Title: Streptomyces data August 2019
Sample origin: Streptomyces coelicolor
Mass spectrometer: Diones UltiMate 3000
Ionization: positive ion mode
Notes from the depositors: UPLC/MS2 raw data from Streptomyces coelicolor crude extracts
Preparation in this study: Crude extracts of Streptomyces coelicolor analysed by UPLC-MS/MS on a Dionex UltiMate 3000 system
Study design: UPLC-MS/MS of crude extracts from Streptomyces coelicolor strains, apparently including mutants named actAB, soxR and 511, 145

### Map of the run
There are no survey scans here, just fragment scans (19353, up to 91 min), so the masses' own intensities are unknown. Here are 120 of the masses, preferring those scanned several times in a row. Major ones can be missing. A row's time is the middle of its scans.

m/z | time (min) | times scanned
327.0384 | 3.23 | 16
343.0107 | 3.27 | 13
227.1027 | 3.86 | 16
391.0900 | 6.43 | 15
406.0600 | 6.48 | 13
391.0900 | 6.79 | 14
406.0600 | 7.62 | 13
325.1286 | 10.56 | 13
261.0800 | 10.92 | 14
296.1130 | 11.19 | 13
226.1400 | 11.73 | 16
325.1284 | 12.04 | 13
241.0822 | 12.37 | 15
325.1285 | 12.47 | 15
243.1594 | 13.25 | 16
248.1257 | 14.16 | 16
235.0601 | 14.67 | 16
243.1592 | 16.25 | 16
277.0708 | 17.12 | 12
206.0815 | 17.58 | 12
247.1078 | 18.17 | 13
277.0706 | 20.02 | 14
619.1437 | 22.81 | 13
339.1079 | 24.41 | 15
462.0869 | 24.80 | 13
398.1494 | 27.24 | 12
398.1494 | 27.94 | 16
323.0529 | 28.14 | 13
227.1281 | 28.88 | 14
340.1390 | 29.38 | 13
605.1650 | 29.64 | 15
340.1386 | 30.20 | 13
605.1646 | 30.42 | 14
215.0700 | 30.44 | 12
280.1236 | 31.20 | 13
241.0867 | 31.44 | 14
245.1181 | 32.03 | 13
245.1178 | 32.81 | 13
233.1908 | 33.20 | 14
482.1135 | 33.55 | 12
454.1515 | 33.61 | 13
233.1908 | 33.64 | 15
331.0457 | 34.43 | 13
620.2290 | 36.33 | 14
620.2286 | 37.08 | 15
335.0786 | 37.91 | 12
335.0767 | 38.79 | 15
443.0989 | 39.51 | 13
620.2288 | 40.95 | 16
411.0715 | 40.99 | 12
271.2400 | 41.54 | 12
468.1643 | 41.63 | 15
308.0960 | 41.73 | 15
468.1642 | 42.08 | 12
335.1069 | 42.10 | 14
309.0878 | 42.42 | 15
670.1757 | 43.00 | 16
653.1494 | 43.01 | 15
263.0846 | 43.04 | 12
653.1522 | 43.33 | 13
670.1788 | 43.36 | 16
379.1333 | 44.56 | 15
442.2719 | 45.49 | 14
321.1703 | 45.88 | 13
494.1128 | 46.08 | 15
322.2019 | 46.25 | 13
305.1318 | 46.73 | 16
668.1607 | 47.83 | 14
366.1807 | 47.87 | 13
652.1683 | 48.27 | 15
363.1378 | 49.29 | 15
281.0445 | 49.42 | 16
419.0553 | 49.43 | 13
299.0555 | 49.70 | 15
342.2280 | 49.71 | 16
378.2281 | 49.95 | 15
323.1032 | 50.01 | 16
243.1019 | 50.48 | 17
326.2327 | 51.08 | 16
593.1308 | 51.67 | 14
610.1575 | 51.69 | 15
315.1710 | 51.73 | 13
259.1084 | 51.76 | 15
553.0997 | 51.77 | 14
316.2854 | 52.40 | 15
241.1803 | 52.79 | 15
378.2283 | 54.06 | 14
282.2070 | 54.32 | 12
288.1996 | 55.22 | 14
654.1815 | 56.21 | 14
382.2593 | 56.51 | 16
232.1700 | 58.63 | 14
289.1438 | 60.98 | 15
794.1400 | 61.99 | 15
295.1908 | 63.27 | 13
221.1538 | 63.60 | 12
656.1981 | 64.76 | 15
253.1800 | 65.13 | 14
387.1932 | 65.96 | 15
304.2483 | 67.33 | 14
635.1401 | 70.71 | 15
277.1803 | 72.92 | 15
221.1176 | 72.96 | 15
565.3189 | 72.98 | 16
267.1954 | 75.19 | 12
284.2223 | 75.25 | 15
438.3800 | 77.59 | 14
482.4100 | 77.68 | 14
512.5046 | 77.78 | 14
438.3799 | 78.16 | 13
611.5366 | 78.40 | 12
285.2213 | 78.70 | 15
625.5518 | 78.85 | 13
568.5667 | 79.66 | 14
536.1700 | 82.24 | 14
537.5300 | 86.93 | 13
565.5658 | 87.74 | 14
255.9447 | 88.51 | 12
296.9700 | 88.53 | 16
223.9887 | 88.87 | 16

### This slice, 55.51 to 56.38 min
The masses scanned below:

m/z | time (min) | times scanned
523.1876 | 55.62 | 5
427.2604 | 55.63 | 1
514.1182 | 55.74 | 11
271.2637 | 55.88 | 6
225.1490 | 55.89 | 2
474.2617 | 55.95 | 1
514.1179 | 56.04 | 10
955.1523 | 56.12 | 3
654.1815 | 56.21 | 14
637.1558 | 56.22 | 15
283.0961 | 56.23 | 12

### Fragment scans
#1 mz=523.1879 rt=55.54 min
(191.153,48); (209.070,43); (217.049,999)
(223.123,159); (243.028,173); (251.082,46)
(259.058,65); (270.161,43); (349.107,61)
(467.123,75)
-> Fragment formulas: 243.028 C13H7O5+, 217.049 C12H9O4+. Likely formula C31H26N2O6 ([M+H]+, ion C31H27N2O6+). Estimated probability 0.71.

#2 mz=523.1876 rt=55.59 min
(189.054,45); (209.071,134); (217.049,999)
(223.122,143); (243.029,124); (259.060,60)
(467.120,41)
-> Assigned product ions: 223.122 C15H15N2+, 217.049 C12H9O4+, 209.071 C13H9N2O+. Likely formula C31H26N2O6 ([M+H]+, ion C31H27N2O6+). Estimated probability 0.70.

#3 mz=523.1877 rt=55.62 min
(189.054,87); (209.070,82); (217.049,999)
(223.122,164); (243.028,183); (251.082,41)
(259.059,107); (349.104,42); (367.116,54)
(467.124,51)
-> Assigned product ions: 259.059 C14H11O5+, 243.028 C13H7O5+, 223.122 C15H15N2+, 217.049 C12H9O4+, 209.070 C13H9N2O+, 189.054 C11H9O3+. Likely formula C31H26N2O6 ([M+H]+, ion C31H27N2O6+). Estimated probability 0.71.

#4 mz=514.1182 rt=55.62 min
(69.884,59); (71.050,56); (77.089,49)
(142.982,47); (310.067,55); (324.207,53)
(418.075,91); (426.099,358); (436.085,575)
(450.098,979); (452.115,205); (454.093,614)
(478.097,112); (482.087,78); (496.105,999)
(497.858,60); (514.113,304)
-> Mass differences fit H2O to 496.105, 2 H2O to 478.097. Formula candidates: C19H25NNaO14+ 0.79; C25H24NO9S+ 0.18. If right, neutral C19H25NO14, [M+Na]+. Assuming C19H25NNaO14+: assigned ions: 496.105 C19H23NNaO13+, 450.098 C18H21NNaO11+. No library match.

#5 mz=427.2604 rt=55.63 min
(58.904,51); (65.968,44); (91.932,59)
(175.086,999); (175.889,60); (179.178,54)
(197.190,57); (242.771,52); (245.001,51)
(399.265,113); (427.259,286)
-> Mass differences fit CO to 399.265. Assigned ions: 399.265 C24H35N2O3+, 175.086 C10H11N2O+. Tentative composition C25H35N2O4+. Estimated probability 0.85.

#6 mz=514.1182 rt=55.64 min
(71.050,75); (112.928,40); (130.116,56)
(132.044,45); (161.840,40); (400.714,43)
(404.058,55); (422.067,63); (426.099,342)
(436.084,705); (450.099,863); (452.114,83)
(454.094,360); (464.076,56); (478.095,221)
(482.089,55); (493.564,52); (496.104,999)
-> Mass differences fit 2 H2O to 478.095, C2H4O2 to 454.094, CH2O2 + H2O to 450.099. Fragments with one fitting formula: 71.050 C4H7O+. Formula: undetermined. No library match.

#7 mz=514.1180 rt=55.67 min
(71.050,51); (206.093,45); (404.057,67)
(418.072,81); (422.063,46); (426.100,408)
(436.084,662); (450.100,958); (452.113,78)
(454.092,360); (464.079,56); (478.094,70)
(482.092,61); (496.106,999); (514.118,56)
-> Mass differences fit H2O to 496.106, CH2O2 + H2O to 450.100. Fragments with one fitting formula: 71.050 C4H7O+. Formula: undetermined. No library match.

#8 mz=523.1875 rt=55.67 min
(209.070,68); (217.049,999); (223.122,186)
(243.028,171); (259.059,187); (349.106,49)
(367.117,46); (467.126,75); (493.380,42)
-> Fragment formulas: 349.106 C21H17O5+, 259.059 C14H11O5+, 243.028 C13H7O5+, 223.122 C15H15N2+, 217.049 C12H9O4+, 209.070 C13H9N2O+. Likely formula C31H26N2O6 ([M+H]+, ion C31H27N2O6+). Estimated probability 0.70.

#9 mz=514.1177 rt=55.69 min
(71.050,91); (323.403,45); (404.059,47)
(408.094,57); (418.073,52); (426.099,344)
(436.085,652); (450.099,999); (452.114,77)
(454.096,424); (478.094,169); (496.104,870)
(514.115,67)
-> Mass differences fit H2O to 496.104, 2 H2O to 478.094, C2H4O2 to 454.096, CH2O2 + H2O to 450.099. Formula candidates: C19H25NNaO14+ 0.89; C25H24NO9S+ 0.09. If right, neutral C19H25NO14, [M+Na]+. Assuming C19H25NNaO14+: assigned product ions: 496.104 C19H23NNaO13+, 452.114 C18H23NNaO11+, 450.099 C18H21NNaO11+, 426.099 C16H21NNaO11+, 408.094 C18H18NO10+, 71.050 C4H7O+. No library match.

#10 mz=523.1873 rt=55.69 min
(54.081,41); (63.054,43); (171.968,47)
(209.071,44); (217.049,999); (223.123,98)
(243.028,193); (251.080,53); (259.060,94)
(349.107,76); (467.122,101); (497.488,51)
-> Mass differences fit C4H8 to 467.122. Peaks explained: 467.122 C27H19N2O6+, 243.028 C13H7O5+, 223.123 C15H15N2+, 217.049 C12H9O4+. Likely formula C31H26N2O6 ([M+H]+, ion C31H27N2O6+). Estimated probability 0.70.

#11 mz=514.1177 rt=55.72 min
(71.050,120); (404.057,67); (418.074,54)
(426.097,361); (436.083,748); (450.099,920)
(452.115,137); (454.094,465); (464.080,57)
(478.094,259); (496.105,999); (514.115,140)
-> Mass differences fit H2O to 496.105, 2 H2O to 478.094, C2H4O2 to 454.094, CH2O2 + H2O to 450.099. Formula candidates: C19H25NNaO14+ 0.86; C25H24NO9S+ 0.12. If right, neutral C19H25NO14, [M+Na]+. Assuming C19H25NNaO14+: fragment formulas: 496.105 C19H23NNaO13+, 454.094 C17H21NNaO12+, 450.099 C18H21NNaO11+, 436.083 C17H19NNaO11+. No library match.

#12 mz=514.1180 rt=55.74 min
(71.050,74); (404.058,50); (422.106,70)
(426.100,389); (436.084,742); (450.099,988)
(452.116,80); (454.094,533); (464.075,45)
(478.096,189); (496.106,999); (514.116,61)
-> Mass differences fit H2O to 496.106, 2 H2O to 478.096, C2H4O2 to 454.094, CH2O2 + H2O to 450.099. Formula candidates: C19H25NNaO14+ 0.84; C25H24NO9S+ 0.12. If right, neutral C19H25NO14, [M+Na]+. Assuming C19H25NNaO14+: peaks explained: 496.106 C19H23NNaO13+, 454.094 C17H21NNaO12+, 452.116 C18H23NNaO11+, 450.099 C18H21NNaO11+. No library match.

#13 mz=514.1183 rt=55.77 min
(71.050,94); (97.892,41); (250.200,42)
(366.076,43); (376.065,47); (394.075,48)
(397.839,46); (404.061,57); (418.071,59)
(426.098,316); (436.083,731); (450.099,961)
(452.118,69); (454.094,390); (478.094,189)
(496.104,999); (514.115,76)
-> Mass differences fit 2 H2O to 478.094. Formula candidates: C19H25NNaO14+ 0.83. If right, neutral C19H25NO14, [M+Na]+. Assuming C19H25NNaO14+: assigned product ions: 496.104 C19H23NNaO13+, 450.099 C18H21NNaO11+. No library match.

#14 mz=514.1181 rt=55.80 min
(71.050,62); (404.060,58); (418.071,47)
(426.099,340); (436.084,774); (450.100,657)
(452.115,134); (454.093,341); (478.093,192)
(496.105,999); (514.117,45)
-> Mass differences fit H2O to 496.105, CH2O2 + H2O to 450.100. Fragments with one fitting formula: 71.050 C4H7O+. Formula candidates: C19H25NNaO14+ 0.38; C25H24NO9S+ 0.09. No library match.

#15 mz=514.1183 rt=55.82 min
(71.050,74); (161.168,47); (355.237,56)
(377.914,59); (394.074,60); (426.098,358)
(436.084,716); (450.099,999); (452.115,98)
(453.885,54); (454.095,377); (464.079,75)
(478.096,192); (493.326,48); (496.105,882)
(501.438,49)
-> Mass differences fit H2O to 496.105, 2 H2O to 478.096, C2H4O2 to 454.095. Fragments with one fitting formula: 71.050 C4H7O+. Formula candidates: C19H25NNaO14+ 0.42; C25H24NO9S+ 0.10. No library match.

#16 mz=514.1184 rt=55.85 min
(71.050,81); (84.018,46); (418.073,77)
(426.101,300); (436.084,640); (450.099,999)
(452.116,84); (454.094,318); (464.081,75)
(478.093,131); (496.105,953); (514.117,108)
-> Mass differences fit H2O to 496.105. Formula candidates: C19H25NNaO14+ 0.82. If right, neutral C19H25NO14, [M+Na]+. Assuming C19H25NNaO14+: assigned ions: 496.105 C19H23NNaO13+, 450.099 C18H21NNaO11+. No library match.

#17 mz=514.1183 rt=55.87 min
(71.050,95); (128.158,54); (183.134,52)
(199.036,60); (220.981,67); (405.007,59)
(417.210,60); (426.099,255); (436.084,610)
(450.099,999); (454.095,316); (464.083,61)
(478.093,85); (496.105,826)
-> Mass differences fit H2O to 496.105, C2H4O2 to 454.095. Fragments with one fitting formula: 71.050 C4H7O+. Formula candidates: C19H25NNaO14+ 0.68. If right, neutral C19H25NO14, [M+Na]+. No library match.

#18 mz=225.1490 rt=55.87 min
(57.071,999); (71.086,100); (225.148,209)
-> Fragment formulas: 71.086 C5H11+, 57.071 C4H9+. Tentative composition C13H21O3+. Estimated probability 0.54.

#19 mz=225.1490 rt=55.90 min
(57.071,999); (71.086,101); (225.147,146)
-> Assigned product ions: 71.086 C5H11+, 57.071 C4H9+. Tentative composition C13H21O3+. Estimated probability 0.54.

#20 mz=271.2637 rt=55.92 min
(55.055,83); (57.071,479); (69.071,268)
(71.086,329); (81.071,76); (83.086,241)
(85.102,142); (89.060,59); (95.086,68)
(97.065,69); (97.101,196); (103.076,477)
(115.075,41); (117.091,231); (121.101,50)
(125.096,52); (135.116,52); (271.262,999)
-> Fragments: 117.091 C6H13O2+, 103.076 C5H11O2+, 97.101 C7H13+, 83.086 C6H11+, 71.086 C5H11+, 69.071 C5H9+. Likely formula C17H34O2 ([M+H]+, ion C17H35O2+). Estimated probability 0.97. Class: Fatty Acyls.
Chance of each structure for C17H34O2 [M+H]+: Methyl hexadecanoate, CCCCCCCCCCCCCCCC(=O)OC, p=0.37; other, p=0.63

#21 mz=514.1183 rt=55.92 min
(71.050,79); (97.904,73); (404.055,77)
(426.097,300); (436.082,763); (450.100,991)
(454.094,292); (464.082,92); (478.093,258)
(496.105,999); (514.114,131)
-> Mass differences fit H2O to 496.105, C2H4O2 to 454.094, CH2O2 + H2O to 450.100. Fragments with one fitting formula: 71.050 C4H7O+. Formula candidates: C19H25NNaO14+ 0.25. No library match.

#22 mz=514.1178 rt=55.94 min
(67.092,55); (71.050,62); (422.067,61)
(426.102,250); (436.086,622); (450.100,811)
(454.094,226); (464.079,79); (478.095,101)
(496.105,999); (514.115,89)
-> Mass differences fit H2O to 496.105, 2 H2O to 478.095, C2H4O2 to 454.094, CH2O2 + H2O to 450.100. Formula candidates: C19H25NNaO14+ 0.76; C25H24NO9S+ 0.21. If right, neutral C19H25NO14, [M+Na]+. Assuming C19H25NNaO14+: peaks explained: 496.105 C19H23NNaO13+, 450.100 C18H21NNaO11+. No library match.

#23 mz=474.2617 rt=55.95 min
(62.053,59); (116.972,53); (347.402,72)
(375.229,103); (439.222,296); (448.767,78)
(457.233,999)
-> Mass differences fit NH3 to 457.233. Fragment formulas: 457.233 C25H33N2O6+, 439.222 C25H31N2O5+, 375.229 C21H31N2O4+. Tentative composition C25H36N3O6+. Estimated probability 0.64.

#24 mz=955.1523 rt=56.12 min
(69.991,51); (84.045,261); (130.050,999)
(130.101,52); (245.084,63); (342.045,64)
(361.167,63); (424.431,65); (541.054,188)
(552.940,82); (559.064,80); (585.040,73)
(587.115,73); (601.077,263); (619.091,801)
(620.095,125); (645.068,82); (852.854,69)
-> Fragments with one fitting formula: 130.050 C5H8NO3+, 84.045 C4H6NO+. Formula: undetermined. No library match.

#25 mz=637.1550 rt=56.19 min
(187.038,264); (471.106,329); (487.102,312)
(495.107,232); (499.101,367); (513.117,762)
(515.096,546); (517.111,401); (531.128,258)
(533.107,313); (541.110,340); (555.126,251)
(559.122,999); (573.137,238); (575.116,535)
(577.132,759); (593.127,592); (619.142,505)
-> Assigned product ions: 593.127 C30H25O13+, 577.132 C30H25O12+, 575.116 C30H23O12+, 559.122 C30H23O11+, 515.096 C28H19O10+, 513.117 C29H21O9+. Likely formula C32H28O14 ([M+H]+, ion C32H29O14+). Estimated probability 0.99.

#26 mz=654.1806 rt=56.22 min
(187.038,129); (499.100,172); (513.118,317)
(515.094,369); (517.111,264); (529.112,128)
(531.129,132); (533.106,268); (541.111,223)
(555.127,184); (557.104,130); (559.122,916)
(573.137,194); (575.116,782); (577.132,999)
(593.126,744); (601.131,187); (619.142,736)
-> Fragments: 577.132 C30H25O12+, 575.116 C30H23O12+, 559.122 C30H23O11+. Likely formula C32H28O14 ([M+NH4]+, ion C32H32NO14+). Estimated probability 0.99.

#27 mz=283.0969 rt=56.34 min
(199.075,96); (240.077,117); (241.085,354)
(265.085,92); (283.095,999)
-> Assigned ions: 265.085 C17H13O3+, 241.085 C15H13O3+, 199.075 C13H11O2+. Composition C17H15O4+; not identified further. Estimated probability 1.00.

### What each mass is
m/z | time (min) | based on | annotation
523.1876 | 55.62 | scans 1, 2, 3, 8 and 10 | probably C31H26N2O6 [M+H]+
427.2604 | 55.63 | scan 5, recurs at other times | tentatively C25H35N2O4+ (perhaps background, or a peak's tail)
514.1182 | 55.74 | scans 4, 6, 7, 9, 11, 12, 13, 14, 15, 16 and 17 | not assigned
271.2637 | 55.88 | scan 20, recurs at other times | probably C17H34O2 [M+H]+ (perhaps background, or a peak's tail)
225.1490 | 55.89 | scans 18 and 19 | tentatively C13H21O3+
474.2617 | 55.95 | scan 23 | tentatively C25H36N3O6+
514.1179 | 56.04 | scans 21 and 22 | not assigned
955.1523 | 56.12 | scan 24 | not assigned
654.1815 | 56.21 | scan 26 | probably C32H28O14 [M+NH4]+
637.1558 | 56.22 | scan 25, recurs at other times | probably C32H28O14 [M+H]+ (perhaps background, or a peak's tail)
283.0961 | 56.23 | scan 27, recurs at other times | C17H15O4+ (perhaps background, or a peak's tail)